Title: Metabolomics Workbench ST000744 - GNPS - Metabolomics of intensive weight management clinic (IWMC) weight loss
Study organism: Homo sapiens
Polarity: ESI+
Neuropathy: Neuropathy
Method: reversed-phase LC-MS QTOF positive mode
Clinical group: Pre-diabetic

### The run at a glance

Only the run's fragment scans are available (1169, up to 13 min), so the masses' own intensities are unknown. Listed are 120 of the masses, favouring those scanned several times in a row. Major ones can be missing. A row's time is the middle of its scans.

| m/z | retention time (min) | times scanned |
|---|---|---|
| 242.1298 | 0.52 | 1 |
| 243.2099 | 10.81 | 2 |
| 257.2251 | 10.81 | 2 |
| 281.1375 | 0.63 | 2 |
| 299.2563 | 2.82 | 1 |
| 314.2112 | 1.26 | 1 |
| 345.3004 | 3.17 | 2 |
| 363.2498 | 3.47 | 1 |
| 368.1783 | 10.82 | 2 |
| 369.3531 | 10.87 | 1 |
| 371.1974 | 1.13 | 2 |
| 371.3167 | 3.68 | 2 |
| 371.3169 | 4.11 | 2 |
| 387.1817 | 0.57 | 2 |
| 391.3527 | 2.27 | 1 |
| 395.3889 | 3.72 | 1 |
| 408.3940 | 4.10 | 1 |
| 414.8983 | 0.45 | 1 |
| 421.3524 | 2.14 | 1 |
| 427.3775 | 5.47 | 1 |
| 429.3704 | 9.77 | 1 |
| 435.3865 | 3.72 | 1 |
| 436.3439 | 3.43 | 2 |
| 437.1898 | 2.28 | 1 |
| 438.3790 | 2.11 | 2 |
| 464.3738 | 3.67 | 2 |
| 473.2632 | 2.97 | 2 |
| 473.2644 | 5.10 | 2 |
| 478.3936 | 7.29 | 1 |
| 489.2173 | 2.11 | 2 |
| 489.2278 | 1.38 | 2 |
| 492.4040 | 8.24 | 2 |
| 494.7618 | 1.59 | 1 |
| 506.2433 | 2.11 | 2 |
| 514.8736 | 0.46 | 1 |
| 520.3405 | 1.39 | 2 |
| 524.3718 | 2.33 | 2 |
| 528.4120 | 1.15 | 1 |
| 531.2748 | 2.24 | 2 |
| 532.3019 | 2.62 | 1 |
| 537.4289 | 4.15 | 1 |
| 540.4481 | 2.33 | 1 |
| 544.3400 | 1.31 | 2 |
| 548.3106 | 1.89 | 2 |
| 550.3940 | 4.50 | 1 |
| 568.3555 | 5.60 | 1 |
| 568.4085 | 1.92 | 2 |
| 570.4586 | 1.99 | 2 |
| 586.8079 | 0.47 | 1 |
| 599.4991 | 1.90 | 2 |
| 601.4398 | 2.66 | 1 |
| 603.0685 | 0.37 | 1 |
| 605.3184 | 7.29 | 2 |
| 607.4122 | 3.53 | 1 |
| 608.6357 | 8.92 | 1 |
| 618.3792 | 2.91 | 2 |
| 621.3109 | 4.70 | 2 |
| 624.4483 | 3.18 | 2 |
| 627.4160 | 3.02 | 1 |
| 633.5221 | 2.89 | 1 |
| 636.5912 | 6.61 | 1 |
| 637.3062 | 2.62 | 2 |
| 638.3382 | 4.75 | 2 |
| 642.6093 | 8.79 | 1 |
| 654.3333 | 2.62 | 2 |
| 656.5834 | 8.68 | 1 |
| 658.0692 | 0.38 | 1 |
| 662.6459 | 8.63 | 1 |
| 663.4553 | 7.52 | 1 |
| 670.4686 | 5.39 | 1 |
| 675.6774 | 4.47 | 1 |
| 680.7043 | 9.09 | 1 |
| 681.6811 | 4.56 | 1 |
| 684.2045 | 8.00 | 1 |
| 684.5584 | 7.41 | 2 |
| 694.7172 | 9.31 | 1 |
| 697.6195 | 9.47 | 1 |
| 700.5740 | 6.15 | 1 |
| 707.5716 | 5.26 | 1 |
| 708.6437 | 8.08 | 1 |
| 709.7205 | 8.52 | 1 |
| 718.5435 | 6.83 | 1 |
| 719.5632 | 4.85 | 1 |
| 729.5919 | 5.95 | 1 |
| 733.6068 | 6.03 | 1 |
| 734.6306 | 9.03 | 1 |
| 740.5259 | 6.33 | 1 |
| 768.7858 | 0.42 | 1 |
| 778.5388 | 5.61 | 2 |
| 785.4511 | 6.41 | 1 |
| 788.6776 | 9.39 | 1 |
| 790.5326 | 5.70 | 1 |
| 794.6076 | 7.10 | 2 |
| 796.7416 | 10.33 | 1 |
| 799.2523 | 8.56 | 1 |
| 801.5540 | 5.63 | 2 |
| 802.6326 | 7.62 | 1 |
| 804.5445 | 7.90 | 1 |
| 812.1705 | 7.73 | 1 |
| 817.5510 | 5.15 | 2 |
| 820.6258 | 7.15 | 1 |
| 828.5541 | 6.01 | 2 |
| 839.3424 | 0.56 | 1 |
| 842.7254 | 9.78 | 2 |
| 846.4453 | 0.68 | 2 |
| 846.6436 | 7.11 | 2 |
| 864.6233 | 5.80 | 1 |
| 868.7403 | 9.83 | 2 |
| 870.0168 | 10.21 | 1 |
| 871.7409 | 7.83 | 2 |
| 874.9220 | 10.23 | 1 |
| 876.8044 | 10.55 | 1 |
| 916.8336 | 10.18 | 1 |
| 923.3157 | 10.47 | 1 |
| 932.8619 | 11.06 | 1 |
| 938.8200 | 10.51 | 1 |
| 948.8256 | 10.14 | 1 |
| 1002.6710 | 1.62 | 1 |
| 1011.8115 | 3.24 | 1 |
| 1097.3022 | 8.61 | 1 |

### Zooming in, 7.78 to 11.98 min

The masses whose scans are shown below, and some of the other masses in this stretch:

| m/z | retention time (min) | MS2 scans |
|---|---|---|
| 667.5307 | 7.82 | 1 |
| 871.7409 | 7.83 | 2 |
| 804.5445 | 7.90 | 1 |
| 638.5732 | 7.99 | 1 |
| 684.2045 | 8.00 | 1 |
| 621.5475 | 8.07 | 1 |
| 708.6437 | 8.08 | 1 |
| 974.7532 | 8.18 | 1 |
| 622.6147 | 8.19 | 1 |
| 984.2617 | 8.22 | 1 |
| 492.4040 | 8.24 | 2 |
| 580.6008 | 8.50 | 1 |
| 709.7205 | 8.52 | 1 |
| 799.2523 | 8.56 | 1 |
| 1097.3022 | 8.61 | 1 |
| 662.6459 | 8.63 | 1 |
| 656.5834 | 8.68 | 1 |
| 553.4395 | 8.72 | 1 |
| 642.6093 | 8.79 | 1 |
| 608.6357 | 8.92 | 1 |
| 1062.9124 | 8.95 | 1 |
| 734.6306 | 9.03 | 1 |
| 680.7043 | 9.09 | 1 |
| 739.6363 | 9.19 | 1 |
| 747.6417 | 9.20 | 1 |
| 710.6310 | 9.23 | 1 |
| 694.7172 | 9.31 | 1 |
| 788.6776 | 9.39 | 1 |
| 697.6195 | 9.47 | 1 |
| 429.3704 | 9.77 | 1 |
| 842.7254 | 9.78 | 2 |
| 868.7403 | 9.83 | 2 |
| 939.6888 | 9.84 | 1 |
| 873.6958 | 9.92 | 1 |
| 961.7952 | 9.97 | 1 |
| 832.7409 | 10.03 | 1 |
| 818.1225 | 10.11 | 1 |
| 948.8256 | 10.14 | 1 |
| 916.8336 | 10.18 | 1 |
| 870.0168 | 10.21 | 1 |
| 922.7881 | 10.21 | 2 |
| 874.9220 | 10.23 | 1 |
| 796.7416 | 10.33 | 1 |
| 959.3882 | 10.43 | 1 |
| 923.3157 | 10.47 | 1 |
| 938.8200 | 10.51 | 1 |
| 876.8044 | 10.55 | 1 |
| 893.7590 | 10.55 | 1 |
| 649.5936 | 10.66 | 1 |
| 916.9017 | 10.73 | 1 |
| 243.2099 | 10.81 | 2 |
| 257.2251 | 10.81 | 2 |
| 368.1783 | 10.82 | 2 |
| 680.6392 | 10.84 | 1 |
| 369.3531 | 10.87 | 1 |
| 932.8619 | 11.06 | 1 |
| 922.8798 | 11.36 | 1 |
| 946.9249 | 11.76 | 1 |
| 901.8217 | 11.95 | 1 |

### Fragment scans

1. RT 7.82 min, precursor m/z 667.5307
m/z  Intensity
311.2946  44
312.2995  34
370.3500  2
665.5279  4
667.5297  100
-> Tentative composition C41H72NaO5+.
Assigned peaks: 311.2946: C20H39O2+

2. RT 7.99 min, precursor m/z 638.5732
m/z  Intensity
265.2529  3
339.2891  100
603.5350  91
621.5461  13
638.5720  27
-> [M+NH4]+ of DG 18:1_18:1, C39H72O5 (rule-based lipid annotation).
Assigned peaks: 638.5720: C39H76NO5+ precursor | 621.5461: C39H73O5+ | 603.5350: C39H71O4+ | 339.2891: C21H39O3+

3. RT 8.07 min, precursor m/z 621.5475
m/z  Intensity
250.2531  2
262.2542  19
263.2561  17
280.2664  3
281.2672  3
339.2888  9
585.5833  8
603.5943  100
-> Appears at about the same time as scan 2, and together they fit one molecule, C39H72O5, as [M+NH4]+ there and [M+H]+ here. So this ion is probably C39H73O5+.

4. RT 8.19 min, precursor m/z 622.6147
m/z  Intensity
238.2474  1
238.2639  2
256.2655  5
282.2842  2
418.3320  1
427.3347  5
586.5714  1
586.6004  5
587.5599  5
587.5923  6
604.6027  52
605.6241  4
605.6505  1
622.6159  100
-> Ion C40H80NO3+, likely [M+H]+ of C40H79NO3; structure open.
Assigned peaks: 622.6159: C40H80NO3+ precursor | 604.6027: C40H78NO2+

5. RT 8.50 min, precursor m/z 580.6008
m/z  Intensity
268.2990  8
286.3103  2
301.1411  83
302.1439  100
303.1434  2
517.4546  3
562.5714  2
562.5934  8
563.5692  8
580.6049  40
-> Tentative composition C38H78NO2+. Much of the strong signal is not assigned to this ion.

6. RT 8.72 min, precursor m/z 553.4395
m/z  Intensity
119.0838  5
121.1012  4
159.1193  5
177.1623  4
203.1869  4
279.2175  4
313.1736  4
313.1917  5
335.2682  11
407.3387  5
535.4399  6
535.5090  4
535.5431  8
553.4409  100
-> Small ions: 121.1012 C9H13+. No confident formula. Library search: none.

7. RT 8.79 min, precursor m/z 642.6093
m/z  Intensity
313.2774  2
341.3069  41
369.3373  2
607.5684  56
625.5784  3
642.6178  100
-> Losses from the precursor: H2O + NH3 to 607.5684. Ranked ion formulas (unconfirmed): C39H80NO5+ 0.38. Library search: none.

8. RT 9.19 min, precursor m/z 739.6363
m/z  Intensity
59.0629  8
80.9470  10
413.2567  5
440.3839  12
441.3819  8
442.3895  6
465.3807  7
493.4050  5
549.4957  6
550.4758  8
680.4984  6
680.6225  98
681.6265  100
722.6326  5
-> Ranked ion formulas (unconfirmed): C47H83N2O4+ 0.14. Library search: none.

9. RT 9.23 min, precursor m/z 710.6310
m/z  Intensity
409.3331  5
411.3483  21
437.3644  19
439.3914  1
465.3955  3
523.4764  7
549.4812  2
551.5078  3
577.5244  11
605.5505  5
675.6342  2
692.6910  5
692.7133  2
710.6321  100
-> The ion is C43H84NO6+. Likely class: Glycerolipids. This scan alone may not settle the call.
Assigned peaks: 710.6321: C43H84NO6+ precursor | 605.5505: C39H73O4+ | 577.5244: C40H67NO+• | 465.3955: C29H53O4+ | 437.3644: C27H49O4+ | 411.3483: C25H47O4+ | 409.3331: C25H45O4+

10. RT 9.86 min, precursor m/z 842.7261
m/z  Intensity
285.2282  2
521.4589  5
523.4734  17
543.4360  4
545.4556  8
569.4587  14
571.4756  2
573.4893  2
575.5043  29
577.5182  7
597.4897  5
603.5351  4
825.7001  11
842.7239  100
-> [M+NH4]+ of TG 50:5, C53H92O6 (rule-based lipid annotation).
Assigned peaks: 842.7239: C53H96NO6+ precursor | 825.7001: C53H93O6+ | 603.5351: C39H71O4+ | 597.4897: C39H65O4+ | 577.5182: C37H69O4+ | 575.5043: C37H67O4+ | 573.4893: C37H65O4+ | 571.4756: C37H63O4+ | 569.4587: C37H61O4+ | 545.4556: C35H61O4+ | 543.4360: C35H59O4+ | 523.4734: C33H63O4+

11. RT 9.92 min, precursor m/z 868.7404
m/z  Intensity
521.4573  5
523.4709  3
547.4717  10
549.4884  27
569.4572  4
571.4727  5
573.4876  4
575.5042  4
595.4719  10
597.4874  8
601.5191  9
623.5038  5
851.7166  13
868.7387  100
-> Level 3: TG 52:6 | C55H94O6 | [M+NH4]+. Sum composition; the individual chains are not resolved.
Assigned peaks: 868.7387: C55H98NO6+ precursor | 851.7166: C55H95O6+ | 623.5038: C41H67O4+ | 601.5191: C39H69O4+ | 597.4874: C39H65O4+ | 595.4719: C39H63O4+ | 575.5042: C37H67O4+ | 573.4876: C37H65O4+ | 571.4727: C37H63O4+ | 569.4572: C37H61O4+ | 549.4884: C35H65O4+ | 547.4717: C35H63O4+ | 523.4709: C33H63O4+ | 521.4573: C33H61O4+

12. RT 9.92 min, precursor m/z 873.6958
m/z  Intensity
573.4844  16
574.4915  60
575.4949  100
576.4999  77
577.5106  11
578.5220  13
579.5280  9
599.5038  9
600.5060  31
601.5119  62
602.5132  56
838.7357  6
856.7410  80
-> The ion is C55H94NaO6+. This ion alone may not settle the call.

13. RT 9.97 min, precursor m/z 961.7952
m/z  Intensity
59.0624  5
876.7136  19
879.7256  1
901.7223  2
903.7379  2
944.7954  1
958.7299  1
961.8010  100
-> Tentative composition C61H105N2O6+. This ion alone may not settle the call.

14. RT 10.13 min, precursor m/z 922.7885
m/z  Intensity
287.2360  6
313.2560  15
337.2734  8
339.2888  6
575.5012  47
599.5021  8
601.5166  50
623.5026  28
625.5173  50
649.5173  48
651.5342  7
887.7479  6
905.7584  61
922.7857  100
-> triacylglycerol; TG 56:7; C59H100O6; [M+NH4]+.
Assigned peaks: 922.7857: C59H104NO6+ precursor | 905.7584: C59H101O6+ | 887.7479: C59H99O5+ | 651.5342: C43H71O4+ | 649.5173: C43H69O4+ | 625.5173: C41H69O4+ | 623.5026: C41H67O4+ | 601.5166: C39H69O4+ | 599.5021: C39H67O4+ | 575.5012: C37H67O4+ | 339.2888: C21H39O3+ | 337.2734: C21H37O3+ | 287.2360: C20H31O+

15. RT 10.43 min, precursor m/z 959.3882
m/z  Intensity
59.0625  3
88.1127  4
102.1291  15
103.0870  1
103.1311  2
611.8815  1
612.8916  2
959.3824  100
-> Small ions: 103.0870 C4H11N2O+, 88.1127 C5H14N+. No confident formula. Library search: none.

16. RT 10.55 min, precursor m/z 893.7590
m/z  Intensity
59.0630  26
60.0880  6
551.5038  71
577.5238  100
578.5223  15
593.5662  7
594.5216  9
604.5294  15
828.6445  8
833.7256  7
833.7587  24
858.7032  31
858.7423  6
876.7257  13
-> The ion is C56H102NaO6+. This ion alone may not settle the call.

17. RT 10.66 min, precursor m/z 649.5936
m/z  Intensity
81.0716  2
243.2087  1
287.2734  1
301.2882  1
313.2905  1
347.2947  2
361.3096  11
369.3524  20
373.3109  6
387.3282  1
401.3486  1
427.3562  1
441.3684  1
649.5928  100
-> A weak lead: CE 18:2, C45H76O2, [M+H]+.
Assigned peaks: 649.5928: C45H77O2+ precursor | 427.3562: C29H47O2+ | 373.3109: C25H41O2+ | 369.3524: C27H45+ | 361.3096: C24H41O2+ | 347.2947: C23H39O2+ | 313.2905: C23H37+ | 301.2882: C22H37+ | 287.2734: C21H35+ | 243.2087: C18H27+

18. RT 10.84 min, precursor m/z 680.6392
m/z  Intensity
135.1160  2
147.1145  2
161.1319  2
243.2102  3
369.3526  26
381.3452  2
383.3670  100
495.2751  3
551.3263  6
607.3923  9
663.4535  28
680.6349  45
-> [M+NH4]+ of C46H78O2; probably SE 28:1/18:2, CCCCCC=CCC=CCCCCCCCC(=O)OC1CCC2(C)C(=CCC3C2CCC2(C)C(C(C)CCC(C)C(C)C)CCC32)C1 or a near isomer. Likely class: Steroids and steroid derivatives.
Assigned peaks: 680.6349: C46H82NO2+ precursor | 383.3670: C28H47+ | 369.3526: C27H45+
Possible structures for C46H78O2 [M+NH4]+ (probability): 46% SE 28:1/18:2, CCCCCC=CCC=CCCCCCCCC(=O)OC1CCC2(C)C(=CCC3C2CCC2(C)C(C(C)CCC(C)C(C)C)CCC32)C1 | 12% CCCCCC=CCC=CCCCCCCCC(=O)OC1CCC2(C)C(=CCC3(C)C2CCC2(C)C(C(C)CCCC(C)C)CCC23)C1 | 4% CCCCCC=CCC=CCCCCCCCC(=O)OC1CCC2(C)C(=CCC3C2CCC2(C)C(C(C)CCCCC(C)C)CCC32)C1 | 38% other

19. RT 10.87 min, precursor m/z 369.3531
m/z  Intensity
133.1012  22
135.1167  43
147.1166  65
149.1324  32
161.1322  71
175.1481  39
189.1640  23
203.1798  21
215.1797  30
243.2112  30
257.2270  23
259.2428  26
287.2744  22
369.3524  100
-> The ion is C27H45+.
Assigned peaks: 369.3524: C27H45+ precursor | 287.2744: C21H35+ | 259.2428: C19H31+ | 257.2270: C19H29+ | 243.2112: C18H27+ | 215.1797: C16H23+ | 203.1798: C15H23+ | 189.1640: C14H21+ | 175.1481: C13H19+ | 161.1322: C12H17+ | 149.1324: C11H17+ | 147.1166: C11H15+ | 135.1167: C10H15+ | 133.1012: C10H13+

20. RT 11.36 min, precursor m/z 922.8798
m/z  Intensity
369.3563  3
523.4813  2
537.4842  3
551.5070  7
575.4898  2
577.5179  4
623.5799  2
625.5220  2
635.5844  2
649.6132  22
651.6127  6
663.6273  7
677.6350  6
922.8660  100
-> The ion is C58H116NO6+. This scan alone may not settle the call.
Assigned peaks: 663.6273: C43H83O4+ | 649.6132: C42H81O4+ | 537.4842: C34H65O4+

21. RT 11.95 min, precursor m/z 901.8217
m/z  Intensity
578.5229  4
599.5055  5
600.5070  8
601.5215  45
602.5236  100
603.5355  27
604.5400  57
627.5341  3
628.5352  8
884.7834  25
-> Tentative composition C58H109O6+.
Assigned peaks: 604.5400: C39H72O4+• | 603.5355: C39H71O4+ | 602.5236: C39H70O4+• | 601.5215: C39H69O4+

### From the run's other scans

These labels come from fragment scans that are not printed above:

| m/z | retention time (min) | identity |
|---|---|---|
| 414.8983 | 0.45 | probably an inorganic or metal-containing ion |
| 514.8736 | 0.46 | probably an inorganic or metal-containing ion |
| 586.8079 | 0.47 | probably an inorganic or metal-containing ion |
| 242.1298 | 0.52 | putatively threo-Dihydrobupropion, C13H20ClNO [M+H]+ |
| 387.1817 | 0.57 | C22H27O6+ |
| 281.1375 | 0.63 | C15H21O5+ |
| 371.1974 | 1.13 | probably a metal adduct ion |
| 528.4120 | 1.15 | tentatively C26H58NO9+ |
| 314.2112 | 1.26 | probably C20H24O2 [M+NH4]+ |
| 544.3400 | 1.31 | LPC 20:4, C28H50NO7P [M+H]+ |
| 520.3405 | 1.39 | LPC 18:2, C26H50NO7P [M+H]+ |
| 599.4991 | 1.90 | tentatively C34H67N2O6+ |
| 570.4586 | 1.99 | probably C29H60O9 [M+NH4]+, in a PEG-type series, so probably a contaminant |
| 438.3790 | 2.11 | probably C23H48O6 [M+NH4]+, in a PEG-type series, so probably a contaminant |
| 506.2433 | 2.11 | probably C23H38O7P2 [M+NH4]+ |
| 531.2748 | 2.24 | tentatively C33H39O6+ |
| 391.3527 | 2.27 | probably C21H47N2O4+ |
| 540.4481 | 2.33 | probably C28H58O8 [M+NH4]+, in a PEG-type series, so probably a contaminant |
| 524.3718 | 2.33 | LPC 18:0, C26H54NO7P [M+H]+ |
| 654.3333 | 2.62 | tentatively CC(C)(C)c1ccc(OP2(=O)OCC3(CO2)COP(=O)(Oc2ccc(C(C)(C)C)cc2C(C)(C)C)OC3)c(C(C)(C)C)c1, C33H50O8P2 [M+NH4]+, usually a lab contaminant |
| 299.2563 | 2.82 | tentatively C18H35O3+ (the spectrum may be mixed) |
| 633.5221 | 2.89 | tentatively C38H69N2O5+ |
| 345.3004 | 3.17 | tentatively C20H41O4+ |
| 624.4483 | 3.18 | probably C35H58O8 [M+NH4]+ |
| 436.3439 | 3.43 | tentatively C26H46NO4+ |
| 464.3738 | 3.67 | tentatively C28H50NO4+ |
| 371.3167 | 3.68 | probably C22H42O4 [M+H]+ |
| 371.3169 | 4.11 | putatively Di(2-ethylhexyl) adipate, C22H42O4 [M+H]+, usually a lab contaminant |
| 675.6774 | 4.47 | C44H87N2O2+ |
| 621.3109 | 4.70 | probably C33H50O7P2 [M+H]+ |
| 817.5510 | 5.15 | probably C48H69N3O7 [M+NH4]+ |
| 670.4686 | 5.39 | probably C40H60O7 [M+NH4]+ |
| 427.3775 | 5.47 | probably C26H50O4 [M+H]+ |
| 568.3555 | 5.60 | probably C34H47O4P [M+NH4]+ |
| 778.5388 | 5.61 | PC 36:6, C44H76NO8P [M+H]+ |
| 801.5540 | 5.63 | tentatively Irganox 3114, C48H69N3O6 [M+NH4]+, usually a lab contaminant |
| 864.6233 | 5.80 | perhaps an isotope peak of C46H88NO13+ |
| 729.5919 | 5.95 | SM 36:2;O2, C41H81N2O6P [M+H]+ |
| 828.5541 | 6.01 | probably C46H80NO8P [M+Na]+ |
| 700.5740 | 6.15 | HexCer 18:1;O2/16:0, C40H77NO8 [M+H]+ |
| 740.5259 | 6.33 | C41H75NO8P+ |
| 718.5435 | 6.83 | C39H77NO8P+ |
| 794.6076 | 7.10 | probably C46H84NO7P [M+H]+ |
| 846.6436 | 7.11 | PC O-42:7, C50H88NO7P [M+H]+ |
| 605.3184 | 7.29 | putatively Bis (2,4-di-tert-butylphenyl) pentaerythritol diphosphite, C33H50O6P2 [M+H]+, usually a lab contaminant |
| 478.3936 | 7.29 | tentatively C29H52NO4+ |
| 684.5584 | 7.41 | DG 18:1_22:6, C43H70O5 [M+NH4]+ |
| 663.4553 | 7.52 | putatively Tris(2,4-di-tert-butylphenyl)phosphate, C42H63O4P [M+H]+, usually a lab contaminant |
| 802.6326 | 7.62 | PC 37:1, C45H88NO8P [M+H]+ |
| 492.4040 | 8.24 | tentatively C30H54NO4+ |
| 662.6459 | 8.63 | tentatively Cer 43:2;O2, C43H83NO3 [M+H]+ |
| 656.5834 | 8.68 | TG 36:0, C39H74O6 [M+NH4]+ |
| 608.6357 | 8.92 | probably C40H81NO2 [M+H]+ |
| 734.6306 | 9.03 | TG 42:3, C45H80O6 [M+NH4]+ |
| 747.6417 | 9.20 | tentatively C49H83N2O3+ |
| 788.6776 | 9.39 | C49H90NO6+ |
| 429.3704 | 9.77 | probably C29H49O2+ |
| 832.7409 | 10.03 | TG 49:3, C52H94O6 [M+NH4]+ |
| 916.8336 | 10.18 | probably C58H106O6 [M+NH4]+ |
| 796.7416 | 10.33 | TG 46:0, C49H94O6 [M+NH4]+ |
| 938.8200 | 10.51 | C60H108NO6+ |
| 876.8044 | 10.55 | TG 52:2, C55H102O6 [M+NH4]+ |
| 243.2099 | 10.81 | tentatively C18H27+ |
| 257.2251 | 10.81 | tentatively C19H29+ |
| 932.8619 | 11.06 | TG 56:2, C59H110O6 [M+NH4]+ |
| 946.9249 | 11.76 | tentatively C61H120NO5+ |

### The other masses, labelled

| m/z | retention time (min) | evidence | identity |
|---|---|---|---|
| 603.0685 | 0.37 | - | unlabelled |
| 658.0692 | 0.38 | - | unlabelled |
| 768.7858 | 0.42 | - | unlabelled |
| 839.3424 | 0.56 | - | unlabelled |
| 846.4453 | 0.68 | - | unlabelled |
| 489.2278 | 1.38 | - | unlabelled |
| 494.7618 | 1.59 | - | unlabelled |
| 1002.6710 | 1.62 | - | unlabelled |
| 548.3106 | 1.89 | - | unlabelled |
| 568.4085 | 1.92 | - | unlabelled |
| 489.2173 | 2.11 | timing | probably [M+H]+ of the molecule that gives 506.2433 (C23H38O7P2) |
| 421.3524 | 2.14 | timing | probably [M+H]+ of the molecule that gives 438.3790 (C23H48O6), in a PEG-type series, so probably a contaminant |
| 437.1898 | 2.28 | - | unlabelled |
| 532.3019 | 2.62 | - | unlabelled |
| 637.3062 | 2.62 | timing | probably [M+H]+ of the molecule that gives 654.3333 (C33H50O8P2), usually a lab contaminant |
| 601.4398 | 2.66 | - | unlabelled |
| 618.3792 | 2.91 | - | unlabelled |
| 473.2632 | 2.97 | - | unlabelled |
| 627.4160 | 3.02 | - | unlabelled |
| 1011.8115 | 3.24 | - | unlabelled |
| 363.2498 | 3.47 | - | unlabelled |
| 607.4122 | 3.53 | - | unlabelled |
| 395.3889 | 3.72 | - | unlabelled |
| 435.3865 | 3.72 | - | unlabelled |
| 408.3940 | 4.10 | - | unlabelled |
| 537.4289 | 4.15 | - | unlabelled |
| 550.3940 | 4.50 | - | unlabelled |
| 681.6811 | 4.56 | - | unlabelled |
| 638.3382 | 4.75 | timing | probably [M+NH4]+ of the molecule that gives 621.3109 (C33H50O7P2) |
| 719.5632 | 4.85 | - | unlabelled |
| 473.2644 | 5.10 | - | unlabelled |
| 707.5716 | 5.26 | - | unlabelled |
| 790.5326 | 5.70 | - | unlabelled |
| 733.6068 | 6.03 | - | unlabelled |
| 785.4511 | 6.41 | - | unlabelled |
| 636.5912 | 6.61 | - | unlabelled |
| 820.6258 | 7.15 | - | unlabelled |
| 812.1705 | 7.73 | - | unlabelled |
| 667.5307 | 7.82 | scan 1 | tentatively C41H72NaO5+ |
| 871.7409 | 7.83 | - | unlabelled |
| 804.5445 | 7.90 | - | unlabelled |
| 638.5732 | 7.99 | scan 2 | DG 18:1_18:1, C39H72O5 [M+NH4]+ |
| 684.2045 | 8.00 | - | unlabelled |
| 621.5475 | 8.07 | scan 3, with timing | probably [M+H]+ of the molecule that gives 638.5732 (DG 18:1_18:1) |
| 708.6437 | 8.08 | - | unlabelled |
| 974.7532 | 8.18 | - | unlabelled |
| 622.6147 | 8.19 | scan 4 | probably C40H79NO3 [M+H]+ |
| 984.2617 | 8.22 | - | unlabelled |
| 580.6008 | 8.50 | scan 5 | tentatively C38H78NO2+ (the spectrum may be mixed) |
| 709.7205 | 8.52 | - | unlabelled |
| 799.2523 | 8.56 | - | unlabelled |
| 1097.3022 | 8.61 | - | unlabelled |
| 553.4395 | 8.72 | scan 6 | unlabelled |
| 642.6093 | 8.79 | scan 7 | unlabelled |
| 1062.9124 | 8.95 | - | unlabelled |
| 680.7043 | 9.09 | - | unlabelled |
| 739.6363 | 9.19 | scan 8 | unlabelled |
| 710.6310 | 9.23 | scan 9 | probably C43H84NO6+ |
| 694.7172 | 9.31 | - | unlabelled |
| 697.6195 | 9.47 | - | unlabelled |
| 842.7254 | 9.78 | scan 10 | TG 50:5, C53H92O6 [M+NH4]+ |
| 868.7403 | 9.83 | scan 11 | TG 52:6, C55H94O6 [M+NH4]+ |
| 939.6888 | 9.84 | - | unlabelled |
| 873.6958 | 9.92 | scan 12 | probably C55H94NaO6+ |
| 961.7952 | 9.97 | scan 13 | tentatively C61H105N2O6+ |
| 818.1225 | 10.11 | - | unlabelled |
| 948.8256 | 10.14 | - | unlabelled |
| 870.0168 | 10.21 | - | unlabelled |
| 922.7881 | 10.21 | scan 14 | TG 56:7, C59H100O6 [M+NH4]+ |
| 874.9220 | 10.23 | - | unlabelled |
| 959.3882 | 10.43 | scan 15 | unlabelled |
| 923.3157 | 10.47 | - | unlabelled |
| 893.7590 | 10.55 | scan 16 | probably C56H102NaO6+ |
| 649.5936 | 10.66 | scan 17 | tentatively CE 18:2, C45H76O2 [M+H]+ |
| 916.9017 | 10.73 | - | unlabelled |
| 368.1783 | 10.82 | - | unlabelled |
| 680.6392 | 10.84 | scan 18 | likely SE 28:1/18:2 or an isomer, C46H78O2 [M+NH4]+ |
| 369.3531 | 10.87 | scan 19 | C27H45+ |
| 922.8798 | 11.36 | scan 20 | probably C58H116NO6+ |
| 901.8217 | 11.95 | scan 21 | tentatively C58H109O6+ |

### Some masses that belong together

- At 2.11 min, 2 masses probably come from one molecule, C23H48O6, in a PEG-type series, so probably a contaminant: 438.3790 [M+NH4]+ and 421.3524 [M+H]+.
- At 2.11 min, 2 masses probably come from one molecule, C23H38O7P2: 506.2433 [M+NH4]+ and 489.2173 [M+H]+.
- At 2.62 min, 2 masses probably come from one molecule, tentatively CC(C)(C)c1ccc(OP2(=O)OCC3(CO2)COP(=O)(Oc2ccc(C(C)(C)C)cc2C(C)(C)C)OC3)c(C(C)(C)C)c1 (C33H50O8P2), usually a lab contaminant: 654.3333 [M+NH4]+ and 637.3062 [M+H]+.
- At 4.70 min, 2 masses probably come from one molecule, C33H50O7P2: 621.3109 [M+H]+ and 638.3382 [M+NH4]+.
- At 7.99 min, 2 masses probably come from one molecule, DG 18:1_18:1 (C39H72O5): 638.5732 [M+NH4]+ and 621.5475 [M+H]+.